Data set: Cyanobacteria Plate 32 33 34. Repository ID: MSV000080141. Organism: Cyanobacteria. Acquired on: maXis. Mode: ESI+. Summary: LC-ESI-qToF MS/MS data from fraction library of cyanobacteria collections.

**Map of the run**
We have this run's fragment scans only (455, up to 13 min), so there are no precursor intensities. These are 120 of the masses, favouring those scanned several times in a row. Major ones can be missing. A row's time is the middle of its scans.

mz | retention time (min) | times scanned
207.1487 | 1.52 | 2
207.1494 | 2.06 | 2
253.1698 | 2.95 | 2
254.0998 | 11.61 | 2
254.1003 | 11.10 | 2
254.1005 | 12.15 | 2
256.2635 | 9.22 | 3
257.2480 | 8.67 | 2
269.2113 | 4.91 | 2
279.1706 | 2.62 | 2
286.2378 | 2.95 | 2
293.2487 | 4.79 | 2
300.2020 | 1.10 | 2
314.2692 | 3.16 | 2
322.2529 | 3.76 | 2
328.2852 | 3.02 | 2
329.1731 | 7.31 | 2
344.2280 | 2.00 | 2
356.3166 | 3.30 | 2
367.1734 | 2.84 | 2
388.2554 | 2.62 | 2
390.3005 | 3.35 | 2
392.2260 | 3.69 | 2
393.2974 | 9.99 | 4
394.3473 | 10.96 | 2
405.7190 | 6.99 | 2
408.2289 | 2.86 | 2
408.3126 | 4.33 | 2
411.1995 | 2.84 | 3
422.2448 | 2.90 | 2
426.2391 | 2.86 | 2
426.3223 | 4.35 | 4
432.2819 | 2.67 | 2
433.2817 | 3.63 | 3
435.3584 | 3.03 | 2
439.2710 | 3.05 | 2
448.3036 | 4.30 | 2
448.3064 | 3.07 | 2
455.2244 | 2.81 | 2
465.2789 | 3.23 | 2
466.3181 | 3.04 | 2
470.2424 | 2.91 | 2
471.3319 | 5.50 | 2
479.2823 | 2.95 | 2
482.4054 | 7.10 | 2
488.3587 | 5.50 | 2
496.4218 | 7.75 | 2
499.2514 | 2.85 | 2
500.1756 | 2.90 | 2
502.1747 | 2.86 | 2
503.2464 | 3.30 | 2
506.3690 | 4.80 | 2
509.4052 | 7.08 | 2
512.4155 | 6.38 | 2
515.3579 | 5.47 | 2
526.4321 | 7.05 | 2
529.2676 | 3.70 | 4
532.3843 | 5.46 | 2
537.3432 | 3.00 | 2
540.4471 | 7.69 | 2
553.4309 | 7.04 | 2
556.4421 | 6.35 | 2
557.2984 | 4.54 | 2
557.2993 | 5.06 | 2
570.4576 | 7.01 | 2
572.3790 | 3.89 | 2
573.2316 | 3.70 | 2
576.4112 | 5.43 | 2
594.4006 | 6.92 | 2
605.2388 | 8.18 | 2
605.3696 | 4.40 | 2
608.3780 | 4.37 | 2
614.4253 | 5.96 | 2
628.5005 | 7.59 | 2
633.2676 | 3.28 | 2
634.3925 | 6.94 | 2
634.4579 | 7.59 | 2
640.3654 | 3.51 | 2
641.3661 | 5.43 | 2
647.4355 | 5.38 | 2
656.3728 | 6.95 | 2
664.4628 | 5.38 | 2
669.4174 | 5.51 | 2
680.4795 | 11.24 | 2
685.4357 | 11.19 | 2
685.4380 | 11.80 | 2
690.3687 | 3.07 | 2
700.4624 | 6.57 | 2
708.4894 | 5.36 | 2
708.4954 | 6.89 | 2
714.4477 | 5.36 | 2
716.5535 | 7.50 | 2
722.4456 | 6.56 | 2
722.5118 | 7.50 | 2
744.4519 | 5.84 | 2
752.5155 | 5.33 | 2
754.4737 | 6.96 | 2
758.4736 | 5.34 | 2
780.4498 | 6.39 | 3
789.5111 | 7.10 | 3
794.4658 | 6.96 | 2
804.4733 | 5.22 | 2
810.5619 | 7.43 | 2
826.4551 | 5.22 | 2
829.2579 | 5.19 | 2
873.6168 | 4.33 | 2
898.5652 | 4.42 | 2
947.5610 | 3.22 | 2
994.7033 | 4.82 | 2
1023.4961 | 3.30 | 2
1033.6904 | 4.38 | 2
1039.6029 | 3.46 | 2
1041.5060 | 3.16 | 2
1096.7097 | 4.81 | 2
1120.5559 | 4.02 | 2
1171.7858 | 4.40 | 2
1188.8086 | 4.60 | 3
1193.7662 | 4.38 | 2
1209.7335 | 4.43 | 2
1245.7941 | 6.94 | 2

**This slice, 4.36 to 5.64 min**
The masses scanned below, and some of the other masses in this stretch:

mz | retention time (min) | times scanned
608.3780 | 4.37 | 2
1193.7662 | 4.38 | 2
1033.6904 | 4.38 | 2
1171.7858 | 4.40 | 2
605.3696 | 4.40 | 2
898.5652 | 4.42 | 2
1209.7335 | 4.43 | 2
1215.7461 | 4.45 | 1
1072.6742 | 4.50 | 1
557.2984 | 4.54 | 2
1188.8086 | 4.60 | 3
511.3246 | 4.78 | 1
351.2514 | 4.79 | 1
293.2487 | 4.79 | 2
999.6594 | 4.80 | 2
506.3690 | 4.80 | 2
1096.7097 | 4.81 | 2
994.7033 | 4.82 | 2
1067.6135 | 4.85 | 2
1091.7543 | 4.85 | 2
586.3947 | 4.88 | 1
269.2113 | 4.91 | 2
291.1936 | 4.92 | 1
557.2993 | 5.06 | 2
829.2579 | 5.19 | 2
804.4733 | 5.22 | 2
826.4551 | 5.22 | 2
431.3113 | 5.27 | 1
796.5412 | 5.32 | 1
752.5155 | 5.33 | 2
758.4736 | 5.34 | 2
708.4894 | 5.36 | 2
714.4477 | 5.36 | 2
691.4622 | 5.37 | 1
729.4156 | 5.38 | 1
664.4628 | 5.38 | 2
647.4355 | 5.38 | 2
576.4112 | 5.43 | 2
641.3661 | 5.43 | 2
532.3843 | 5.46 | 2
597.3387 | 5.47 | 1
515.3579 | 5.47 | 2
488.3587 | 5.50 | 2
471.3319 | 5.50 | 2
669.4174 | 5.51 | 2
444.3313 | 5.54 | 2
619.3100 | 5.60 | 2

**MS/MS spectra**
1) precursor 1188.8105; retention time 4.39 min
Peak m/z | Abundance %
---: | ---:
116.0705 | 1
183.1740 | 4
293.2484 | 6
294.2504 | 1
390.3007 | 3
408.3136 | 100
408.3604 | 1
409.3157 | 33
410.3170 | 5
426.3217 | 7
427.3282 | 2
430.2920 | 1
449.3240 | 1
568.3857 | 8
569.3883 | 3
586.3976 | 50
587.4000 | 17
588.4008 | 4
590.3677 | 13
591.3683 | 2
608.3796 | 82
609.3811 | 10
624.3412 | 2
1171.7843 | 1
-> Tentative composition C62H114N3O18+. Another ion of the same compound would help confirm this. Some main peaks are unassigned, so the spectrum may be mixed.

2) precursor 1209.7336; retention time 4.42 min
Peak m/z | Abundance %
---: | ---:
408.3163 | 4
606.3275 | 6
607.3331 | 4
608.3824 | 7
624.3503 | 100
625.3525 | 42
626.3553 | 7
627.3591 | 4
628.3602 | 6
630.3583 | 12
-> Tentative composition C62H110KN2O18+. Another ion of the same compound would help confirm this. Some main peaks are unassigned, so the spectrum may be mixed.

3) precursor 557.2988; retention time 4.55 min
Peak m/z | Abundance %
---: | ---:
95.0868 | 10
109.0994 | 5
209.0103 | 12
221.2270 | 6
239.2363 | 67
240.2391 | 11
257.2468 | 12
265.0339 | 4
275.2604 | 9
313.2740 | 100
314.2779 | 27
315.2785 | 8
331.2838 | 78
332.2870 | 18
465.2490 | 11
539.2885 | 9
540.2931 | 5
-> C25H49O11S+; most likely C25H48O11S as [M+H]+. No structure assigned. Class: Glycerolipids.
Annotated peaks:
  m/z 209.0103 C6H9O6S+
  m/z 221.2270 C16H29+
  m/z 239.2363 C16H31O+
  m/z 257.2468 C16H33O2+
  m/z 313.2740 C19H37O3+
  m/z 331.2838 C19H39O4+
  m/z 465.2490 C22H41O8S+ (loss of C3H8O3)
  m/z 539.2885 C25H47O10S+ (loss of H2O)

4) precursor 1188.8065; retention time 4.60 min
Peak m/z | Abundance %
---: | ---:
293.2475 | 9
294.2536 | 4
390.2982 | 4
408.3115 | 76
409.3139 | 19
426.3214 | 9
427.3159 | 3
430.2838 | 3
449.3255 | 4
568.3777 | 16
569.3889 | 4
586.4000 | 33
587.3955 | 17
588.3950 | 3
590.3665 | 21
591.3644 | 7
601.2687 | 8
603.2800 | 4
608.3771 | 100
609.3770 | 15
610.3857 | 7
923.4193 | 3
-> Tentative composition C62H114N3O18+. Another ion of the same compound would help confirm this. Some main peaks are unassigned, so the spectrum may be mixed.

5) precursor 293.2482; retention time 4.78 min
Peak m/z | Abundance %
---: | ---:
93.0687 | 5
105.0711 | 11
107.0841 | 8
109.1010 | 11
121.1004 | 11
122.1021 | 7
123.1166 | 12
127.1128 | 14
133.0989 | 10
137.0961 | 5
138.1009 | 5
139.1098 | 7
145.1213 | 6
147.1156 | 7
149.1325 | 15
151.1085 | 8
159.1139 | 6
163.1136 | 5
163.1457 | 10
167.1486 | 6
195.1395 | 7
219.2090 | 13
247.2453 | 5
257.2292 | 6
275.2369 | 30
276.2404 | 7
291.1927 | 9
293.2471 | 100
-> Losses from the precursor: H2O to 275.2369. Fragments with one fitting formula: 149.1325 C11H17+, 123.1166 C9H15+, 121.1004 C9H13+, 109.1010 C8H13+. No confident formula. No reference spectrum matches.

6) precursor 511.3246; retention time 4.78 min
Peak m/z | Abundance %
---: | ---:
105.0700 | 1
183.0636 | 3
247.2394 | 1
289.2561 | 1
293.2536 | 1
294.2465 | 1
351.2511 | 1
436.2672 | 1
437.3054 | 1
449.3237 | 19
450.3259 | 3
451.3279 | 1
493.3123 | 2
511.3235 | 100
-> Losses from the precursor: H2O to 493.3123. Fragments with one fitting formula: 105.0700 C8H9+. No confident formula. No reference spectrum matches.

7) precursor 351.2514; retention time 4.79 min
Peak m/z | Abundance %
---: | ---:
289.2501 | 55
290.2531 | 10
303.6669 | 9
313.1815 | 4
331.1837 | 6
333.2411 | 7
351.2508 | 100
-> Tentatively the lipid MG 16:1 (C19H36O4, [M+Na]+). Another ion of the same compound would help confirm this.
Annotated peaks:
  m/z 289.2501 C18H34NaO+ (loss of CH2O3)
  m/z 333.2411 C19H34NaO3+ (loss of H2O)
  m/z 351.2508 C19H36NaO4+ (precursor)

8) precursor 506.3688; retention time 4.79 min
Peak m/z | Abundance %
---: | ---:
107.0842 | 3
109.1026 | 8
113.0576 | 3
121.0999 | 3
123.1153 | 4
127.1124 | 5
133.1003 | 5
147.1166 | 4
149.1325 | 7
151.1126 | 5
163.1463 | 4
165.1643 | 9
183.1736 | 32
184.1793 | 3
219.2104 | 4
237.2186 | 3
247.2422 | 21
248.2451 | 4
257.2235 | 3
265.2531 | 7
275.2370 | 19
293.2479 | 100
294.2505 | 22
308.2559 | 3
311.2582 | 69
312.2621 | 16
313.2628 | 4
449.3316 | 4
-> Tentative composition C26H52NO8+.
Annotated peaks:
  m/z 127.1124 C8H15O+
  m/z 133.1003 C10H13+
  m/z 149.1325 C11H17+
  m/z 151.1126 C10H15O+
  m/z 165.1643 C12H21+
  m/z 183.1736 C12H23O+
  m/z 247.2422 C18H31+
  m/z 265.2531 C18H33O+
  m/z 275.2370 C19H31O+
  m/z 311.2582 C19H35O3+

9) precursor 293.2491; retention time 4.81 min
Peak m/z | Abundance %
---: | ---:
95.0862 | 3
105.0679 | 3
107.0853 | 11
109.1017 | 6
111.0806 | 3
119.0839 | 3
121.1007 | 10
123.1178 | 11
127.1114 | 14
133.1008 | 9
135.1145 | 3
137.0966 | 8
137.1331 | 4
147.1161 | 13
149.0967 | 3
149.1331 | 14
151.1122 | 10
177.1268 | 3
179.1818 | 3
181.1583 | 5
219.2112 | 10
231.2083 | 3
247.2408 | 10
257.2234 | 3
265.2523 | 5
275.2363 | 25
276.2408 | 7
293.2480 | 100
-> Composition C19H33O2+; not identified further.
Annotated peaks:
  m/z 95.0862 C7H11+
  m/z 107.0853 C8H11+
  m/z 109.1017 C8H13+
  m/z 111.0806 C7H11O+
  m/z 121.1007 C9H13+
  m/z 123.1178 C9H15+
  m/z 127.1114 C8H15O+
  m/z 133.1008 C10H13+
  m/z 137.0966 C9H13O+
  m/z 137.1331 C10H17+
  m/z 147.1161 C11H15+
  m/z 149.0967 C10H13O+
  m/z 149.1331 C11H17+
  m/z 151.1122 C10H15O+
  m/z 177.1268 C12H17O+
  m/z 181.1583 C12H21O+
  m/z 219.2112 C16H27+ (loss of C3H6O2)
  m/z 247.2408 C18H31+ (loss of CH2O2)
  m/z 265.2523 C18H33O+ (loss of CO)
  m/z 275.2363 C19H31O+ (loss of H2O)
  m/z 293.2480 C19H33O2+ (precursor)

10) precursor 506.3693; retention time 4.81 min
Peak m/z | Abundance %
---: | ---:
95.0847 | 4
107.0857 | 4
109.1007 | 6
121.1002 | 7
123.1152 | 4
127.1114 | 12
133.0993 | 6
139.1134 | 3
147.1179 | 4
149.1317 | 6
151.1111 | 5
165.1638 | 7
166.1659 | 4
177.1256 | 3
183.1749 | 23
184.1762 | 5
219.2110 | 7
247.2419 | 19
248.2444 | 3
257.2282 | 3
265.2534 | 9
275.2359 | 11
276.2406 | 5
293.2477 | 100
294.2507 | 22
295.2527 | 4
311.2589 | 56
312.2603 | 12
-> Tentative composition C26H52NO8+.

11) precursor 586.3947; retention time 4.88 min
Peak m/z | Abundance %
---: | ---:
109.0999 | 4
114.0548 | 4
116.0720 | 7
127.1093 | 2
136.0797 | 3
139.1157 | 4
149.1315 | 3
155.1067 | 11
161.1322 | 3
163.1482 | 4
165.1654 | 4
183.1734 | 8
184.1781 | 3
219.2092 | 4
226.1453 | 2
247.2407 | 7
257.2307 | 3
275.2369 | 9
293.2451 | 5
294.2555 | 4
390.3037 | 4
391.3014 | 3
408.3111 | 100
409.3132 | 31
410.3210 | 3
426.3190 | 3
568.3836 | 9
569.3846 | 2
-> Tentative formulas, best first: C31H56NO9+ 0.88. If right, neutral C31H55NO9, [M+H]+. Assuming C31H56NO9+: assigned ions: 568.3836 C31H54NO8+, 408.3111 C24H42NO4+, 275.2369 C19H31O+, 247.2407 C18H31+, 219.2092 C16H27+, 183.1734 C12H23O+, 163.1482 C12H19+, 155.1067 C9H15O2+, 114.0548 C5H8NO2+. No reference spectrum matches.

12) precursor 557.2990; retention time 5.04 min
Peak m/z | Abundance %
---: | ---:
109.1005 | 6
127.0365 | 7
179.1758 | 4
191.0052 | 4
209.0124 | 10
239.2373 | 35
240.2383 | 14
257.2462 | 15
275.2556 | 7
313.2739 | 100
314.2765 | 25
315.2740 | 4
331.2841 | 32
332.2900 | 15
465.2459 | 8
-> C25H49O11S+; most likely C25H48O11S as [M+H]+. No structure assigned. Class: Glycerolipids.
Annotated peaks:
  m/z 109.1005 C8H13+
  m/z 209.0124 C6H9O6S+
  m/z 239.2373 C16H31O+
  m/z 257.2462 C16H33O2+
  m/z 313.2739 C19H37O3+
  m/z 331.2841 C19H39O4+

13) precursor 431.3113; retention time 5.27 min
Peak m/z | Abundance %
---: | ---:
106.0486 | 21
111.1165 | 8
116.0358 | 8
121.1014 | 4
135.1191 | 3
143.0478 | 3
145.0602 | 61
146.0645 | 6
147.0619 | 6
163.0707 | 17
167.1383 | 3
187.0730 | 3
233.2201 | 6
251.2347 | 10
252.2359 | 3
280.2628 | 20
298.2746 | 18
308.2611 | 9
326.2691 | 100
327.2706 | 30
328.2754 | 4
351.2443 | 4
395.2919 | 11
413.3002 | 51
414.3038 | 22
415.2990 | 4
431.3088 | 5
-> C22H43N2O6+; most likely C22H42N2O6 as [M+H]+. No structure assigned. Class: Carboxylic acids and derivatives.
Annotated peaks:
  m/z 111.1165 C8H15+
  m/z 121.1014 C9H13+
  m/z 145.0602 C5H9N2O3+
  m/z 163.0707 C5H11N2O4+
  m/z 280.2628 C18H34NO+
  m/z 298.2746 C18H36NO2+
  m/z 326.2691 C19H36NO3+
  m/z 395.2919 C22H39N2O4+ (loss of 2 H2O)
  m/z 413.3002 C22H41N2O5+ (loss of H2O)
  m/z 431.3088 C22H43N2O6+ (precursor)
Chance of each structure for C22H42N2O6 [M+H]+:
  0.46 N-3-hydroxy-13-methyl-hexadecanoyl glycyl-serine, CC(C)CCCCCCCCCCCC(O)CC(=O)NCC(=O)NC(CO)C(=O)O
  0.04 CCCCCCCCCCCCCCC(O)CC(=O)NCC(=O)NC(CO)C(=O)O (in silico)
  0.50 none of these

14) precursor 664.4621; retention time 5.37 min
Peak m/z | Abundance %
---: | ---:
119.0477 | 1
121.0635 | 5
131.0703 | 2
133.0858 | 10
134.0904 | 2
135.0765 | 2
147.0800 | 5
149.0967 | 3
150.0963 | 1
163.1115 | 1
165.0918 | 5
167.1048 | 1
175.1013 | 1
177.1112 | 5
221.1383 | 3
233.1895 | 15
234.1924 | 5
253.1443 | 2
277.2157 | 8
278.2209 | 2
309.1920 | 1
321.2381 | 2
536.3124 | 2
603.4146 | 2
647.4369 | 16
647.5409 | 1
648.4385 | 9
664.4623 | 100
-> Tentatively Oxtoxynol-10, CC(C)(C)CC(C)(C)c1ccc(OCCOCCOCCOCCOCCOCCOCCOCCOCCOCCO)cc1 (C34H62O11, [M+NH4]+). Class: Benzene and substituted derivatives.
Annotated peaks:
  m/z 131.0703 C6H11O3+
  m/z 133.0858 C6H13O3+
  m/z 147.0800 C10H11O+
  m/z 149.0967 C10H13O+
  m/z 163.1115 C11H15O+
  m/z 165.0918 C10H13O2+
  m/z 177.1112 C8H17O4+
  m/z 221.1383 C10H21O5+
  m/z 233.1895 C16H25O+
  m/z 253.1443 C14H21O4+
  m/z 277.2157 C18H29O2+
  m/z 309.1920 C14H29O7+
  m/z 647.4369 C34H63O11+ (loss of NH3)
  m/z 664.4623 C34H66NO11+ (precursor)
Chance of each structure for C34H62O11 [M+NH4]+:
  0.59 Oxtoxynol-10, CC(C)(C)CC(C)(C)c1ccc(OCCOCCOCCOCCOCCOCCOCCOCCOCCOCCO)cc1
  0.10 CCCCCCCCc1ccc(OCCOCCOCCOCCOCCOCCOCCOCCOCCOCCO)cc1
  0.04 CCCCCC(C)(C)c1ccc(OCCOCCOCCOCCOCCOCCOCCOCCOCCOCCO)cc1
  0.27 none of these

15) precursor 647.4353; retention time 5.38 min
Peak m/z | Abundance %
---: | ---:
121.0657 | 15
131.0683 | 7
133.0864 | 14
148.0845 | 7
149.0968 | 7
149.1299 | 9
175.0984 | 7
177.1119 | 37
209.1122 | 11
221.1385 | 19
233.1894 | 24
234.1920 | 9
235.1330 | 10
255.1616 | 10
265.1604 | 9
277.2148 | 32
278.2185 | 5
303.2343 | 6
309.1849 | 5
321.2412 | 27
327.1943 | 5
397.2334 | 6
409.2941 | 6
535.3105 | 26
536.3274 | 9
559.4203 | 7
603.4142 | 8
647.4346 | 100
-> Appears at about the same time as scan 14, and together they fit one molecule, C34H62O11, as [M+NH4]+ there and [M+H]+ here. Tentatively Oxtoxynol-10, CC(C)(C)CC(C)(C)c1ccc(OCCOCCOCCOCCOCCOCCOCCOCCOCCOCCO)cc1 or a related isomer (C34H62O11, [M+H]+).
Annotated peaks:
  m/z 121.0657 C8H9O+
  m/z 133.0864 C6H13O3+
  m/z 149.0968 C10H13O+
  m/z 177.1119 C8H17O4+
  m/z 221.1385 C10H21O5+
  m/z 233.1894 C16H25O+
  m/z 235.1330 C14H19O3+
  m/z 277.2148 C18H29O2+
  m/z 309.1849 C21H25O2+
  m/z 321.2412 C20H33O3+
  m/z 327.1943 C21H27O3+
  m/z 409.2941 C24H41O5+
  m/z 535.3105 C26H47O11+
  m/z 559.4203 C31H59O8+ (loss of C3H4O3)
  m/z 647.4346 C34H63O11+ (precursor)
Chance of each structure for C34H62O11 [M+H]+:
  0.36 Oxtoxynol-10, CC(C)(C)CC(C)(C)c1ccc(OCCOCCOCCOCCOCCOCCOCCOCCOCCOCCO)cc1
  0.06 CCCCCC(C)(C)c1ccc(OCCOCCOCCOCCOCCOCCOCCOCCOCCOCCO)cc1
  0.03 CCCCCCCCc1ccc(OCCOCCOCCOCCOCCOCCOCCOCCOCCOCCO)cc1
  0.55 none of these

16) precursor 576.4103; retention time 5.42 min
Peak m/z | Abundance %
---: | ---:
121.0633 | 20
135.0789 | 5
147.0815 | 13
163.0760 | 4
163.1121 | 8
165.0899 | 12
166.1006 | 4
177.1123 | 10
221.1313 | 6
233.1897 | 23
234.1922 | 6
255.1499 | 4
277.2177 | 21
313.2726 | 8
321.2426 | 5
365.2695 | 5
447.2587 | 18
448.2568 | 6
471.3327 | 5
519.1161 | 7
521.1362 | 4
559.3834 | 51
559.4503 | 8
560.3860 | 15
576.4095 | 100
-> Tentatively Anapoe-X-114, CC(C)(C)CC(C)(C)c1ccc(OCCOCCOCCOCCOCCOCCOCCOCCO)cc1 (C30H54O9, [M+NH4]+).
Annotated peaks:
  m/z 163.0760 C10H11O2+
  m/z 163.1121 C11H15O+
  m/z 165.0899 C10H13O2+
  m/z 177.1123 C8H17O4+
  m/z 221.1313 C17H17+
  m/z 233.1897 C16H25O+
  m/z 277.2177 C18H29O2+
  m/z 313.2726 C19H37O3+
  m/z 447.2587 C22H39O9+
  m/z 448.2568 C21H38NO9+
  m/z 471.3327 C26H47O7+
  m/z 559.3834 C30H55O9+ (loss of NH3)
  m/z 576.4095 C30H58NO9+ (precursor)
Chance of each structure for C30H54O9 [M+NH4]+:
  0.53 Anapoe-X-114, CC(C)(C)CC(C)(C)c1ccc(OCCOCCOCCOCCOCCOCCOCCOCCO)cc1
  0.04 CCCCCCCCc1ccc(OCCOCCOCCOCCOCCOCCOCCOCCO)cc1
  0.43 none of these

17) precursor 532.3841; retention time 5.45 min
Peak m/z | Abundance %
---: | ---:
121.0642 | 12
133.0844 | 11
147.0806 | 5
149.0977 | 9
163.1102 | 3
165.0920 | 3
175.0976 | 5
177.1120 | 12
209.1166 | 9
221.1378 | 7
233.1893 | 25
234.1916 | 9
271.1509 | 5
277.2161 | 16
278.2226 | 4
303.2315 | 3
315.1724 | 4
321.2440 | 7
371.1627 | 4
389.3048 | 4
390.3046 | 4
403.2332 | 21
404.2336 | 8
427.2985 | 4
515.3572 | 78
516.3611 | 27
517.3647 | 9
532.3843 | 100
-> [M+NH4]+ of C28H50O8, probably CC(C)(C)CC(C)(C)c1ccc(OCCOCCOCCOCCOCCOCCOCCO)cc1. Class: Benzene and substituted derivatives.
Annotated peaks:
  m/z 121.0642 C8H9O+
  m/z 147.0806 C10H11O+
  m/z 165.0920 C10H13O2+
  m/z 175.0976 C8H15O4+
  m/z 209.1166 C12H17O3+
  m/z 233.1893 C16H25O+ (piece *CCOc1ccc(C(C)(C)CC(C)(C)C)cc1)
  m/z 277.2161 C18H29O2+ (piece *CCOCCOc1ccc(C(C)(C)CC(C)(C)C)cc1)
  m/z 389.3048 C25H41O3+
  m/z 403.2332 C20H35O8+ (piece *c1ccc(OCCOCCOCCOCCOCCOCCOCCO)cc1)
  m/z 515.3572 C28H51O8+ (loss of NH3)
  m/z 532.3843 C28H54NO8+ (precursor)
Chance of each structure for C28H50O8 [M+NH4]+:
  0.75 CC(C)(C)CC(C)(C)c1ccc(OCCOCCOCCOCCOCCOCCOCCO)cc1
  0.04 CCCCCC(C)(C)c1ccc(OCCOCCOCCOCCOCCOCCOCCO)cc1
  0.21 none of these

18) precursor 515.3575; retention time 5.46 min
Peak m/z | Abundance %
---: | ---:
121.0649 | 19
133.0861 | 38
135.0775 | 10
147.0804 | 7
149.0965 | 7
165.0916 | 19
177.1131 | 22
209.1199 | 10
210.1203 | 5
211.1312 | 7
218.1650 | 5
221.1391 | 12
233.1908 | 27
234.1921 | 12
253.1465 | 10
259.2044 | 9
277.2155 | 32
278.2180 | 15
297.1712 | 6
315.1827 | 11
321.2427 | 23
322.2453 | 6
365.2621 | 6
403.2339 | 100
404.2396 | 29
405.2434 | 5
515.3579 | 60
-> Elutes with scan 17, and the two masses fit one molecule, C28H50O8, as [M+NH4]+ there and [M+H]+ here. Tentatively CC(C)(C)CC(C)(C)c1ccc(OCCOCCOCCOCCOCCOCCOCCO)cc1 (C28H50O8, [M+H]+). Class: Benzene and substituted derivatives.
Annotated peaks:
  m/z 121.0649 C8H9O+
  m/z 147.0804 C10H11O+
  m/z 149.0965 C10H13O+
  m/z 165.0916 C10H13O2+
  m/z 233.1908 C16H25O+
  m/z 259.2044 C18H27O+
  m/z 277.2155 C18H29O2+
  m/z 297.1712 C16H25O5+
  m/z 321.2427 C20H33O3+
  m/z 403.2339 C20H35O8+
  m/z 515.3579 C28H51O8+ (precursor)
Chance of each structure for C28H50O8 [M+H]+:
  0.63 CC(C)(C)CC(C)(C)c1ccc(OCCOCCOCCOCCOCCOCCOCCO)cc1
  0.37 none of these

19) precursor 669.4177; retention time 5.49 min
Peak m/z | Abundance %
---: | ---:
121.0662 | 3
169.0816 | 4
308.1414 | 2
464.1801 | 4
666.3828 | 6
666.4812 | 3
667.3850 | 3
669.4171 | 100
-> Tentative composition C34H62NaO11+. Another ion of the same compound would help confirm this.

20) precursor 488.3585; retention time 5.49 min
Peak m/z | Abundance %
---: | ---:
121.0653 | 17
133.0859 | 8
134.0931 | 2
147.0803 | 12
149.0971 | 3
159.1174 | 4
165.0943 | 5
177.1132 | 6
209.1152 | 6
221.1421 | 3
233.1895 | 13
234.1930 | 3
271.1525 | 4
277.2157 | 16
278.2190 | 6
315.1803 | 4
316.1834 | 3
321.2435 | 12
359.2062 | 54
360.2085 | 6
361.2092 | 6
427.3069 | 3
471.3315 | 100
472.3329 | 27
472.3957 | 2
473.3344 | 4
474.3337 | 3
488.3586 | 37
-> [M+NH4]+ of C26H46O7, probably CC(C)(C)CC(C)(C)c1ccc(OCCOCCOCCOCCOCCOCCO)cc1. Class: Benzene and substituted derivatives.
Annotated peaks:
  m/z 121.0653 C8H9O+
  m/z 147.0803 C10H11O+
  m/z 159.1174 C12H15+
  m/z 233.1895 C16H25O+ (piece *CCOc1ccc(C(C)(C)CC(C)(C)C)cc1)
  m/z 271.1525 C14H23O5+
  m/z 359.2062 C18H31O7+ (piece *c1ccc(OCCOCCOCCOCCOCCOCCO)cc1)
  m/z 471.3315 C26H47O7+ (loss of NH3)
  m/z 488.3586 C26H50NO7+ (precursor)
Chance of each structure for C26H46O7 [M+NH4]+:
  0.76 CC(C)(C)CC(C)(C)c1ccc(OCCOCCOCCOCCOCCOCCO)cc1
  0.24 none of these

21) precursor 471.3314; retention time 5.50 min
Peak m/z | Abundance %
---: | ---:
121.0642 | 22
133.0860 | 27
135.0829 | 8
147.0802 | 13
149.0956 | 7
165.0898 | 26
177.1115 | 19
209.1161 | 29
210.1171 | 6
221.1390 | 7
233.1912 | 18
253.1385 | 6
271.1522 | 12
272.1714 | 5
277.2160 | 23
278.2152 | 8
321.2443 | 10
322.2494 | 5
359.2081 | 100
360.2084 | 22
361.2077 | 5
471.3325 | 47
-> Comes out with scan 20, and the two masses fit one molecule, C26H46O7, as [M+NH4]+ there and [M+H]+ here. Tentatively CC(C)(C)CC(C)(C)c1ccc(OCCOCCOCCOCCOCCOCCO)cc1 (C26H46O7, [M+H]+). Class: Benzene and substituted derivatives.
Annotated peaks:
  m/z 121.0642 C8H9O+
  m/z 147.0802 C10H11O+
  m/z 149.0956 C10H13O+
  m/z 165.0898 C10H13O2+
  m/z 209.1161 C12H17O3+
  m/z 233.1912 C16H25O+
  m/z 271.1522 C14H23O5+
  m/z 277.2160 C18H29O2+
  m/z 321.2443 C20H33O3+
  m/z 359.2081 C18H31O7+
  m/z 471.3325 C26H47O7+ (precursor)
Chance of each structure for C26H46O7 [M+H]+:
  0.60 CC(C)(C)CC(C)(C)c1ccc(OCCOCCOCCOCCOCCOCCO)cc1
  0.40 none of these

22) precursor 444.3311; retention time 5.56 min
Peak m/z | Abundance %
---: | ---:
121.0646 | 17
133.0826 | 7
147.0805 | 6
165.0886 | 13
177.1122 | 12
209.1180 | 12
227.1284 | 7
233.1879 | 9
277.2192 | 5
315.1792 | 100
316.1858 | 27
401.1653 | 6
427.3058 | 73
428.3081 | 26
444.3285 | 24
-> [M+NH4]+ of C24H42O6, probably CC(C)(C)CC(C)(C)c1ccc(OCCOCCOCCOCCOCCO)cc1. Class: Benzene and substituted derivatives.
Annotated peaks:
  m/z 121.0646 C8H9O+
  m/z 147.0805 C10H11O+
  m/z 209.1180 C12H17O3+
  m/z 227.1284 C12H19O4+
  m/z 315.1792 C16H27O6+ (piece *c1ccc(OCCOCCOCCOCCOCCO)cc1)
  m/z 427.3058 C24H43O6+ (loss of NH3)
  m/z 444.3285 C24H46NO6+ (precursor)
Chance of each structure for C24H42O6 [M+NH4]+:
  0.75 CC(C)(C)CC(C)(C)c1ccc(OCCOCCOCCOCCOCCO)cc1
  0.05 CCCCCC(C)(C)c1ccc(OCCOCCOCCOCCOCCO)cc1
  0.20 none of these

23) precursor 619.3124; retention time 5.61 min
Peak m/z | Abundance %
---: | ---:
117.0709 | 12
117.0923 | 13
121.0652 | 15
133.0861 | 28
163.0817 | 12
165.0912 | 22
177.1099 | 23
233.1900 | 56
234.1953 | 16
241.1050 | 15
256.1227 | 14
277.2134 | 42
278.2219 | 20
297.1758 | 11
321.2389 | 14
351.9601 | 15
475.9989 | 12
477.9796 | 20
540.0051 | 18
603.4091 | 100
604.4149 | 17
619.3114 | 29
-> Fragments with one fitting formula: 121.0652 C8H9O+, 117.0709 C9H9+. No confident formula. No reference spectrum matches.

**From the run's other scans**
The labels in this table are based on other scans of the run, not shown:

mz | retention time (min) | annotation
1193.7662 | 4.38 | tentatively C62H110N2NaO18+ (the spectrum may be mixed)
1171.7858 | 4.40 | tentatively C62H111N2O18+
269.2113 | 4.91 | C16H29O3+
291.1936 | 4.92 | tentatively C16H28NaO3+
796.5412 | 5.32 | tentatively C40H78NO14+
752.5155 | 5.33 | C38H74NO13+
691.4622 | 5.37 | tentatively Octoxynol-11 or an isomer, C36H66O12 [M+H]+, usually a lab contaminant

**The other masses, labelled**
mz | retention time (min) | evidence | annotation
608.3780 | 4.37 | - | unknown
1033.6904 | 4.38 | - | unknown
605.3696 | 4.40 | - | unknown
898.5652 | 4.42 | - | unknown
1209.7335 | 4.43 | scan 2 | tentatively C62H110KN2O18+ (the spectrum may be mixed)
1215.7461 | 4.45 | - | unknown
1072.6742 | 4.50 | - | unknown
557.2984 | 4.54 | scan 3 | probably C25H48O11S [M+H]+
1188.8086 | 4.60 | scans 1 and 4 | tentatively C62H114N3O18+ (the spectrum may be mixed)
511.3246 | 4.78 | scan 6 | unknown
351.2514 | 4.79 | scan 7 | tentatively MG 16:1, C19H36O4 [M+Na]+
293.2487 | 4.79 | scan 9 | C19H33O2+
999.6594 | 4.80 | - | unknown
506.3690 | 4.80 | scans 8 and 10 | tentatively C26H52NO8+
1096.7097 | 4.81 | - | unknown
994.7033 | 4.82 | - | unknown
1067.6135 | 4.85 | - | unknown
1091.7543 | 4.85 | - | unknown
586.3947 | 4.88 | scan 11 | unknown
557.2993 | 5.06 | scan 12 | probably C25H48O11S [M+H]+
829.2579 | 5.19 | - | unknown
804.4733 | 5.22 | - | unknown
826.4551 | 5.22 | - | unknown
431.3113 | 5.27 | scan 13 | probably C22H42N2O6 [M+H]+
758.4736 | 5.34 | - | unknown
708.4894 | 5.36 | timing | probably [M+NH4]+ of the molecule that gives 691.4622 (tentatively Octoxynol-11 or an isomer), usually a lab contaminant
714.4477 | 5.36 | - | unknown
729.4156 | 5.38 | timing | probably [M+K]+ of the molecule that gives 691.4622 (tentatively Octoxynol-11 or an isomer), usually a lab contaminant
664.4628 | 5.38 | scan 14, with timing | probably [M+NH4]+ of the molecule that gives 647.4355 (tentatively Oxtoxynol-10 or an isomer), usually a lab contaminant
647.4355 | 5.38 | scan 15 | tentatively Oxtoxynol-10 or an isomer, C34H62O11 [M+H]+, usually a lab contaminant
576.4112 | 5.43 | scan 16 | tentatively Anapoe-X-114, C30H54O9 [M+NH4]+, usually a lab contaminant
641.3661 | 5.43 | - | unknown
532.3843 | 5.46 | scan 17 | likely CC(C)(C)CC(C)(C)c1ccc(OCCOCCOCCOCCOCCOCCOCCO)cc1, C28H50O8 [M+NH4]+, usually a lab contaminant
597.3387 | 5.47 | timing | probably [M+K]+ of the molecule that gives 576.4112 (tentatively Anapoe-X-114), usually a lab contaminant
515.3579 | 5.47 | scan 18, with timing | probably [M+H]+ of the molecule that gives 532.3843 (C28H50O8), usually a lab contaminant
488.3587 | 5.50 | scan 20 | likely CC(C)(C)CC(C)(C)c1ccc(OCCOCCOCCOCCOCCOCCO)cc1, C26H46O7 [M+NH4]+, usually a lab contaminant
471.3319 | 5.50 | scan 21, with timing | probably [M+H]+ of the molecule that gives 488.3587 (C26H46O7), usually a lab contaminant
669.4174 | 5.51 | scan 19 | tentatively C34H62NaO11+
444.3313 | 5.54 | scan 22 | likely CC(C)(C)CC(C)(C)c1ccc(OCCOCCOCCOCCOCCO)cc1, C24H42O6 [M+NH4]+, usually a lab contaminant
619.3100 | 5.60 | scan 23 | unknown

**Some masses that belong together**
- At 5.37 min, 3 masses probably come from one molecule, tentatively Octoxynol-11 or an isomer (C36H66O12), usually a lab contaminant: 691.4622 [M+H]+, 708.4894 [M+NH4]+ and 729.4156 [M+K]+.
- At 5.38 min, 2 masses probably come from one molecule, tentatively Oxtoxynol-10 or an isomer (C34H62O11), usually a lab contaminant: 647.4355 [M+H]+ and 664.4628 [M+NH4]+.
- At 5.43 min, 2 masses probably come from one molecule, tentatively Anapoe-X-114 (C30H54O9), usually a lab contaminant: 576.4112 [M+NH4]+ and 597.3387 [M+K]+.
- At 5.46 min, 2 masses probably come from one molecule, likely CC(C)(C)CC(C)(C)c1ccc(OCCOCCOCCOCCOCCOCCOCCO)cc1 (C28H50O8), usually a lab contaminant: 532.3843 [M+NH4]+ and 515.3579 [M+H]+.
- At 5.50 min, 2 masses probably come from one molecule, likely CC(C)(C)CC(C)(C)c1ccc(OCCOCCOCCOCCOCCOCCO)cc1 (C26H46O7), usually a lab contaminant: 488.3587 [M+NH4]+ and 471.3319 [M+H]+.